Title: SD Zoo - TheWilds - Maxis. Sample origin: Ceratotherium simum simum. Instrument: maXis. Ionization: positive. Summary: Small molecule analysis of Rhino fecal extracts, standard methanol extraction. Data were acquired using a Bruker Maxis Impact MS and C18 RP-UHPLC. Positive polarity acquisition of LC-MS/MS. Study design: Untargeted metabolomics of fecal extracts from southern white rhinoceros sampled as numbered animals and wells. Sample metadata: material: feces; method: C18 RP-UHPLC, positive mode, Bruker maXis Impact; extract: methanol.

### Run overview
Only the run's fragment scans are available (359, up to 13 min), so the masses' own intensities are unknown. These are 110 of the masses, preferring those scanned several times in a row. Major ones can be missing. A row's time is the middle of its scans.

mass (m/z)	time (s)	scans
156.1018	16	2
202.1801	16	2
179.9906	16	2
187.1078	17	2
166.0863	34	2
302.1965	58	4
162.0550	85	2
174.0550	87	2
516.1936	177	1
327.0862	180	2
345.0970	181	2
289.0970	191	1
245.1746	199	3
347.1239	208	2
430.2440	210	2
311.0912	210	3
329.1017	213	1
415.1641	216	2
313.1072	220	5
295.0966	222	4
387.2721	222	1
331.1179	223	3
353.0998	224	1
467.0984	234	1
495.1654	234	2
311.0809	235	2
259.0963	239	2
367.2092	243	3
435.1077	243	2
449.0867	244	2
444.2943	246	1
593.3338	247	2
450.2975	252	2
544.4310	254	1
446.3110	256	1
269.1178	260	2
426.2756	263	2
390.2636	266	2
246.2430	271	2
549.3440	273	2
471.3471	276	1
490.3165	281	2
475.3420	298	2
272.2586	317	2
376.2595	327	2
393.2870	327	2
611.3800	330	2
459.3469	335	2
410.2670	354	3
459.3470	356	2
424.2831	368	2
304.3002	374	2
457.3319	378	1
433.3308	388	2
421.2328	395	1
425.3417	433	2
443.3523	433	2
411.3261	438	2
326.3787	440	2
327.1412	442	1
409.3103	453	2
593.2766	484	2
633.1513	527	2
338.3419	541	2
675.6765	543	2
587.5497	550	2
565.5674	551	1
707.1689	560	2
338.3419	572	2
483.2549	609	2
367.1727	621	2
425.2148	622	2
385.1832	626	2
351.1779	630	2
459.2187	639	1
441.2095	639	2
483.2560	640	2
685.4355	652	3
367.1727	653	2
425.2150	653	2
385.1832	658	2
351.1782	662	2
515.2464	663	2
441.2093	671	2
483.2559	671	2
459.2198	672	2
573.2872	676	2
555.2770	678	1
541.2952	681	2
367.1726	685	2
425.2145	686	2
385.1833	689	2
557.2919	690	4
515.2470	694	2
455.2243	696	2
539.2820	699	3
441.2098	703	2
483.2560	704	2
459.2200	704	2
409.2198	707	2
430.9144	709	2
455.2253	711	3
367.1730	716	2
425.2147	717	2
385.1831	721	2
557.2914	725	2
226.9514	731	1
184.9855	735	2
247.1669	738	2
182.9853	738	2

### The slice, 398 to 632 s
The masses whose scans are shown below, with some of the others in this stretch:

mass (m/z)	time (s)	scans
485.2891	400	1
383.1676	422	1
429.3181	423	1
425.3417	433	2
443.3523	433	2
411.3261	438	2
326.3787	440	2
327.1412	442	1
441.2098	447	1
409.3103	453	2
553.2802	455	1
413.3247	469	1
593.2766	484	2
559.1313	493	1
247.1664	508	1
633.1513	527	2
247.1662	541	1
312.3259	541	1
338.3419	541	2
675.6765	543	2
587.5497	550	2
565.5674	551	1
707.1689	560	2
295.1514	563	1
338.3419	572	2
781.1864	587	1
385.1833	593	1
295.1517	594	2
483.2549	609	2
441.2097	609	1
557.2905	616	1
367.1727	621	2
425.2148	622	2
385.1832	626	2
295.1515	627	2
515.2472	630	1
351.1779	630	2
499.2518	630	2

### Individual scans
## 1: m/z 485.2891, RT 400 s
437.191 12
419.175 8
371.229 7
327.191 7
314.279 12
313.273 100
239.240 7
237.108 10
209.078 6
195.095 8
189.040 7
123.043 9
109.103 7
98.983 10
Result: Likely the lipid LPG 16:0 (C22H45O9P, [M+H]+).
Peak assignments: 98.983 H4O4P+; 109.103 C8H13+; 189.040 C7H9O6+; 313.273 C19H37O3+; 327.191 C14H32O6P+

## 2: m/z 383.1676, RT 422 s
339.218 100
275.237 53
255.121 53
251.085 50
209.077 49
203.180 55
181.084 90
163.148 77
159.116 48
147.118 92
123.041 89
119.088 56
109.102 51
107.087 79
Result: Tentative composition C19H27O8+. The call may need more than this one scan. Much of the strong signal is not assigned to this ion.

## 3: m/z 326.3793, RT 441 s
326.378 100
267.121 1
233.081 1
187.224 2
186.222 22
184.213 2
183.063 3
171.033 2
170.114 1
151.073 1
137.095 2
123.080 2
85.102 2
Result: Tentatively Didecyl-dimethylammonium, CCCCCCCCCC[N+](C)(C)CCCCCCCCCC or a related isomer (C22H48N, [M]+). Class: Organonitrogen compounds.
Peak assignments: 85.102 C6H13+; 186.222 C12H28N+; 326.378 C22H48N+ (precursor)
Possible structures for C22H48N [M]+ (probability): Didecyl-dimethylammonium, CCCCCCCCCC[N+](C)(C)CCCCCCCCCC 0.33; none of these 0.67

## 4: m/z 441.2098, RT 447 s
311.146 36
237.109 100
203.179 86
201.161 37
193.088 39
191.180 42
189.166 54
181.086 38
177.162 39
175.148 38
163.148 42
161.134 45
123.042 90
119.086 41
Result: C20H34NaO9+; most likely C20H34O9 as [M+Na]+. No structure assigned. This scan alone may not settle the call.
Peak assignments: 119.086 C9H11+; 161.134 C12H17+; 163.148 C12H19+; 175.148 C13H19+; 181.086 C10H13O3+; 191.180 C14H23+; 237.109 C11H18NaO4+; 311.146 C14H24NaO6+

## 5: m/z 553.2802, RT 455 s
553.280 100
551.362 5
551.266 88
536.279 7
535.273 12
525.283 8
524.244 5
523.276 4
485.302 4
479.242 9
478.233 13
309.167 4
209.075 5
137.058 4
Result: Tentative composition C30H42NaO8+. This scan alone may not settle the call.

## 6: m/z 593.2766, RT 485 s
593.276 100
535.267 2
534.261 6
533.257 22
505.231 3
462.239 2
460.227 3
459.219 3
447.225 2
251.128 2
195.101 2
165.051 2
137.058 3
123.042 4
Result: Tentative composition C32H42NaO9+. This scan alone may not settle the call.
Peak assignments: 137.058 C6H10NaO2+; 165.051 C7H10NaO3+; 195.101 C11H15O3+; 251.128 C14H19O4+; 459.219 C29H31O5+; 533.257 C32H37O7+; 593.276 C32H42NaO9+ (precursor)

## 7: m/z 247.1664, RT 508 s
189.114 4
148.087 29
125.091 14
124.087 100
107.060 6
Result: Tentative composition C12H19N6+.
Peak assignments: 107.060 C6H7N2+; 124.087 C6H10N3+; 148.087 C8H10N3+ (C4H9N3 lost); 189.114 C10H13N4+ (C2H6N2 lost)

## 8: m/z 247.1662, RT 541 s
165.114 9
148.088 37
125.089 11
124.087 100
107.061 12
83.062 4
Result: Tentative composition C12H19N6+.
Peak assignments: 107.061 C6H7N2+; 124.087 C6H10N3+; 148.088 C8H10N3+ (C4H9N3 lost); 165.114 C8H13N4+ (C4H6N2 lost)

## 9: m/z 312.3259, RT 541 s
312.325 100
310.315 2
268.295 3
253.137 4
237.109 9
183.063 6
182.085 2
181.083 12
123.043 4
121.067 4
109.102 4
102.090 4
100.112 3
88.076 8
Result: The ion is C20H42NO+. This scan alone may not settle the call.

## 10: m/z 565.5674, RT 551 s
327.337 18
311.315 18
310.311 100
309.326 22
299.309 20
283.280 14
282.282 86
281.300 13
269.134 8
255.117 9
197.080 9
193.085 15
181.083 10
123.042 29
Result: Tentative composition C36H73N2O2+.
Peak assignments: 282.282 C18H36NO+; 309.326 C20H41N2+; 310.311 C20H40NO+; 327.337 C20H43N2O+
Possible structures for C36H72N2O2 [M+H]+ (probability): N-[2-(hexadecanoylamino)ethyl]octadecanamide, CCCCCCCCCCCCCCCCCC(=O)NCCNC(=O)CCCCCCCCCCCCCCC 0.35; N-[4-(hexadecanoylamino)butyl]hexadecanamide, CCCCCCCCCCCCCCCC(=O)NCCCCNC(=O)CCCCCCCCCCCCCCC 0.05; none of these 0.60

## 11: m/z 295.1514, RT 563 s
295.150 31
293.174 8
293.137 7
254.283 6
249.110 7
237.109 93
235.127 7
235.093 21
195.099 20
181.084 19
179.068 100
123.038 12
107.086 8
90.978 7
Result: Tentative composition C14H24NaO5+.
Peak assignments: 90.978 C3NaO2+; 107.086 C8H11+; 179.068 C8H12NaO3+; 181.084 C8H14NaO3+; 195.099 C9H16NaO3+; 235.093 C11H16NaO4+ (C3H8O lost); 237.109 C11H18NaO4+ (C3H6O lost); 249.110 C12H18NaO4+ (C2H6O lost); 295.150 C14H24NaO5+ (precursor)
Possible structures for C14H24O5 [M+Na]+ (probability): 1,2-bis[(4S)-2,2-dimethyl-1,3-dioxolan-4-yl]but-3-en-2-ol, C=CC(O)(CC1COC(C)(C)O1)C1COC(C)(C)O1 0.16; none of these 0.84

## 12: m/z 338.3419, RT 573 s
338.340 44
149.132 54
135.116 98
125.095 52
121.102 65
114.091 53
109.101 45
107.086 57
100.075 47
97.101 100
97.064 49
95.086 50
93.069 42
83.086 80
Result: C22H44NO+; most likely C22H43NO as [M+H]+. No structure assigned. Class: Fatty Acyls.
Peak assignments: 83.086 C6H11+; 93.069 C7H9+; 95.086 C7H11+; 97.064 C6H9O+; 97.101 C7H13+; 100.075 C5H10NO+; 107.086 C8H11+; 109.101 C8H13+; 114.091 C6H12NO+; 121.102 C9H13+; 125.095 C8H13O+; 135.116 C10H15+; 149.132 C11H17+; 338.340 C22H44NO+ (precursor)

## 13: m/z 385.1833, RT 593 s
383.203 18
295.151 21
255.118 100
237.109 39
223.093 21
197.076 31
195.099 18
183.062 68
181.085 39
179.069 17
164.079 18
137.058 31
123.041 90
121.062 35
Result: Tentative composition C17H30NaO8+.
Peak assignments: 121.062 C6H10NaO+; 137.058 C6H10NaO2+; 179.069 C8H12NaO3+; 183.062 C7H12NaO4+; 195.099 C9H16NaO3+; 223.093 C10H16NaO4+; 237.109 C11H18NaO4+; 255.118 C11H20NaO5+; 295.151 C14H24NaO5+ (C3H6O3 lost)

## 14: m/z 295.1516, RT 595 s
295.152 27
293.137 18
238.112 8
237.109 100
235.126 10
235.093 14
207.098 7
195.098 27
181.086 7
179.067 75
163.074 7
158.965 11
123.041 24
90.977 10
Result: Tentative composition C14H24NaO5+.
Peak assignments: 163.074 C8H12NaO2+; 179.067 C8H12NaO3+; 181.086 C10H13O3+; 195.098 C9H16NaO3+; 207.098 C10H16NaO3+ (C4H8O2 lost); 235.093 C11H16NaO4+ (C3H8O lost); 237.109 C11H18NaO4+ (C3H6O lost); 295.152 C14H24NaO5+ (precursor)
Possible structures for C14H24O5 [M+Na]+ (probability): 1,2-bis[(4S)-2,2-dimethyl-1,3-dioxolan-4-yl]but-3-en-2-ol, C=CC(O)(CC1COC(C)(C)O1)C1COC(C)(C)O1 0.16; none of these 0.84

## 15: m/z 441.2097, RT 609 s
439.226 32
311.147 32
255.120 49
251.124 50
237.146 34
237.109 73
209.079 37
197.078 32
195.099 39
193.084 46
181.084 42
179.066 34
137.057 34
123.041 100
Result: C20H34NaO9+; most likely C20H34O9 as [M+Na]+. No structure assigned. This scan alone may not settle the call.
Peak assignments: 137.057 C6H10NaO2+; 181.084 C8H14NaO3+; 193.084 C9H14NaO3+; 195.099 C9H16NaO3+; 197.078 C8H14NaO4+; 209.079 C9H14NaO4+; 237.109 C11H18NaO4+; 237.146 C12H22NaO3+; 251.124 C12H20NaO4+; 255.120 C11H20NaO5+

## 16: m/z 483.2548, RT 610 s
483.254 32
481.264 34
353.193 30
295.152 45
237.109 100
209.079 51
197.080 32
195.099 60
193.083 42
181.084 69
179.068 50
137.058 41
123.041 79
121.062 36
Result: No formula scored well. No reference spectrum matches.

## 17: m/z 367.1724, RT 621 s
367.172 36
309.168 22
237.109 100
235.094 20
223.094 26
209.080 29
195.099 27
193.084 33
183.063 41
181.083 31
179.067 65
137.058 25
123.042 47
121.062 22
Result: C17H28NaO7+; most likely C17H28O7 as [M+Na]+. No structure assigned. This scan alone may not settle the call.
Peak assignments: 121.062 C6H10NaO+; 137.058 C6H10NaO2+; 179.067 C8H12NaO3+; 181.083 C8H14NaO3+; 183.063 C7H12NaO4+; 193.084 C9H14NaO3+; 195.099 C9H16NaO3+; 209.080 C11H13O4+; 223.094 C10H16NaO4+; 235.094 C11H16NaO4+; 237.109 C11H18NaO4+; 367.172 C17H28NaO7+ (precursor)

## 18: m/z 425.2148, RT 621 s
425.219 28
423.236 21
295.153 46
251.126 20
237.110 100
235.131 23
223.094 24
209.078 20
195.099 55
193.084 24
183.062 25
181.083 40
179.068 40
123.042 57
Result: C20H34NaO8+; most likely C20H34O8 as [M+Na]+. No structure assigned.
Peak assignments: 179.068 C8H12NaO3+; 181.083 C8H14NaO3+; 183.062 C7H12NaO4+; 195.099 C9H16NaO3+; 209.078 C9H14NaO4+; 223.094 C10H16NaO4+; 235.131 C12H20NaO3+; 237.110 C11H18NaO4+; 251.126 C12H20NaO4+; 425.219 C20H34NaO8+ (precursor)

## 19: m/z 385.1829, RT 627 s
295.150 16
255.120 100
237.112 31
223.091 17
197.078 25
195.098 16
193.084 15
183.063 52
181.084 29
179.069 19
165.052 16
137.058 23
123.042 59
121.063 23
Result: Tentative composition C17H30NaO8+.
Peak assignments: 121.063 C6H10NaO+; 137.058 C6H10NaO2+; 165.052 C7H10NaO3+; 181.084 C8H14NaO3+; 183.063 C7H12NaO4+; 193.084 C9H14NaO3+; 195.098 C9H16NaO3+; 197.078 C8H14NaO4+; 255.120 C11H20NaO5+; 295.150 C14H24NaO5+ (C3H6O3 lost)

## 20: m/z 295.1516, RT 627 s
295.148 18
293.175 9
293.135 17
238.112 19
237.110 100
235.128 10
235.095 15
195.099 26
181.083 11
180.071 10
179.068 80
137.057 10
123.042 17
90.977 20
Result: Tentative composition C14H24NaO5+.
Peak assignments: 137.057 C6H10NaO2+; 179.068 C8H12NaO3+; 181.083 C8H14NaO3+; 195.099 C9H16NaO3+; 235.095 C11H16NaO4+ (C3H8O lost); 237.110 C11H18NaO4+ (C3H6O lost)
Possible structures for C14H24O5 [M+Na]+ (probability): 1,2-bis[(4S)-2,2-dimethyl-1,3-dioxolan-4-yl]but-3-en-2-ol, C=CC(O)(CC1COC(C)(C)O1)C1COC(C)(C)O1 0.16; none of these 0.84

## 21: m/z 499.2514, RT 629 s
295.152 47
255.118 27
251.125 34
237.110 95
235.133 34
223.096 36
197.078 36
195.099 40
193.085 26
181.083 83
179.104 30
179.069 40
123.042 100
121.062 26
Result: Candidate ion formulas, none certain: C23H40NaO10+ 0.11. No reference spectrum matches.

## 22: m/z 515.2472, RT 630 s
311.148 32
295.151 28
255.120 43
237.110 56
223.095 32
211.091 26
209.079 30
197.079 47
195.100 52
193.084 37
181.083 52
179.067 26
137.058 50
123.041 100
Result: Tentative composition C23H40NaO11+. This scan alone may not settle the call.
Peak assignments: 137.058 C6H10NaO2+; 179.067 C8H12NaO3+; 181.083 C8H14NaO3+; 193.084 C9H14NaO3+; 195.100 C9H16NaO3+; 197.079 C8H14NaO4+; 209.079 C9H14NaO4+; 237.110 C11H18NaO4+; 255.120 C11H20NaO5+; 295.151 C14H24NaO5+

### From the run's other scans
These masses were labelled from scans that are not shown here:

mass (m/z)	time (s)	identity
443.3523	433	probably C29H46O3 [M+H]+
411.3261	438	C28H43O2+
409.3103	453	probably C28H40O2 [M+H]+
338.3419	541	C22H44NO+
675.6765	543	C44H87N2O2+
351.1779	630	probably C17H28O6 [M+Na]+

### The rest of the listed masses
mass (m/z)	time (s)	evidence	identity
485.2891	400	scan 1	likely LPG 16:0, C22H45O9P [M+H]+
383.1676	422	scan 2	tentatively C19H27O8+ (the spectrum may be mixed)
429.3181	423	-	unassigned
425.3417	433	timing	probably [M+H-H2O]+ of the molecule that gives 443.3523 (C29H46O3)
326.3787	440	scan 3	tentatively Didecyl-dimethylammonium or an isomer, C22H48N [M]+, usually a lab contaminant
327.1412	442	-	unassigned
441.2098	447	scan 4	probably C20H34O9 [M+Na]+
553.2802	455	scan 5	tentatively C30H42NaO8+
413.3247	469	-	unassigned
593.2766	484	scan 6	tentatively C32H42NaO9+
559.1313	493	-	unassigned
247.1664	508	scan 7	tentatively C12H19N6+
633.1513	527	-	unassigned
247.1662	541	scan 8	tentatively C12H19N6+
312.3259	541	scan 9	probably C20H42NO+
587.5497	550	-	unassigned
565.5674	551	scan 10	tentatively C36H73N2O2+
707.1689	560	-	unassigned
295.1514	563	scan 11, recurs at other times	tentatively C14H24NaO5+ (perhaps background, or a peak's tail)
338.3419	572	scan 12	probably C22H43NO [M+H]+
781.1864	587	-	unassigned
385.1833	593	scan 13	tentatively C17H30NaO8+
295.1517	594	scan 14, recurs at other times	tentatively C14H24NaO5+ (perhaps background, or a peak's tail)
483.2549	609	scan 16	unassigned
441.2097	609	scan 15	probably C20H34O9 [M+Na]+
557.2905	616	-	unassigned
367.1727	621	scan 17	probably C17H28O7 [M+Na]+
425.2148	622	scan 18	probably C20H34O8 [M+Na]+
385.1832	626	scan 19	tentatively C17H30NaO8+
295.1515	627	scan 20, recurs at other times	tentatively C14H24NaO5+ (perhaps background, or a peak's tail)
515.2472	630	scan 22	tentatively C23H40NaO11+
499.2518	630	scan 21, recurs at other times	unassigned (perhaps background, or a peak's tail)

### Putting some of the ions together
- At 433 s, 2 masses probably come from one molecule, C29H46O3: 443.3523 [M+H]+ and 425.3417 [M+H-H2O]+.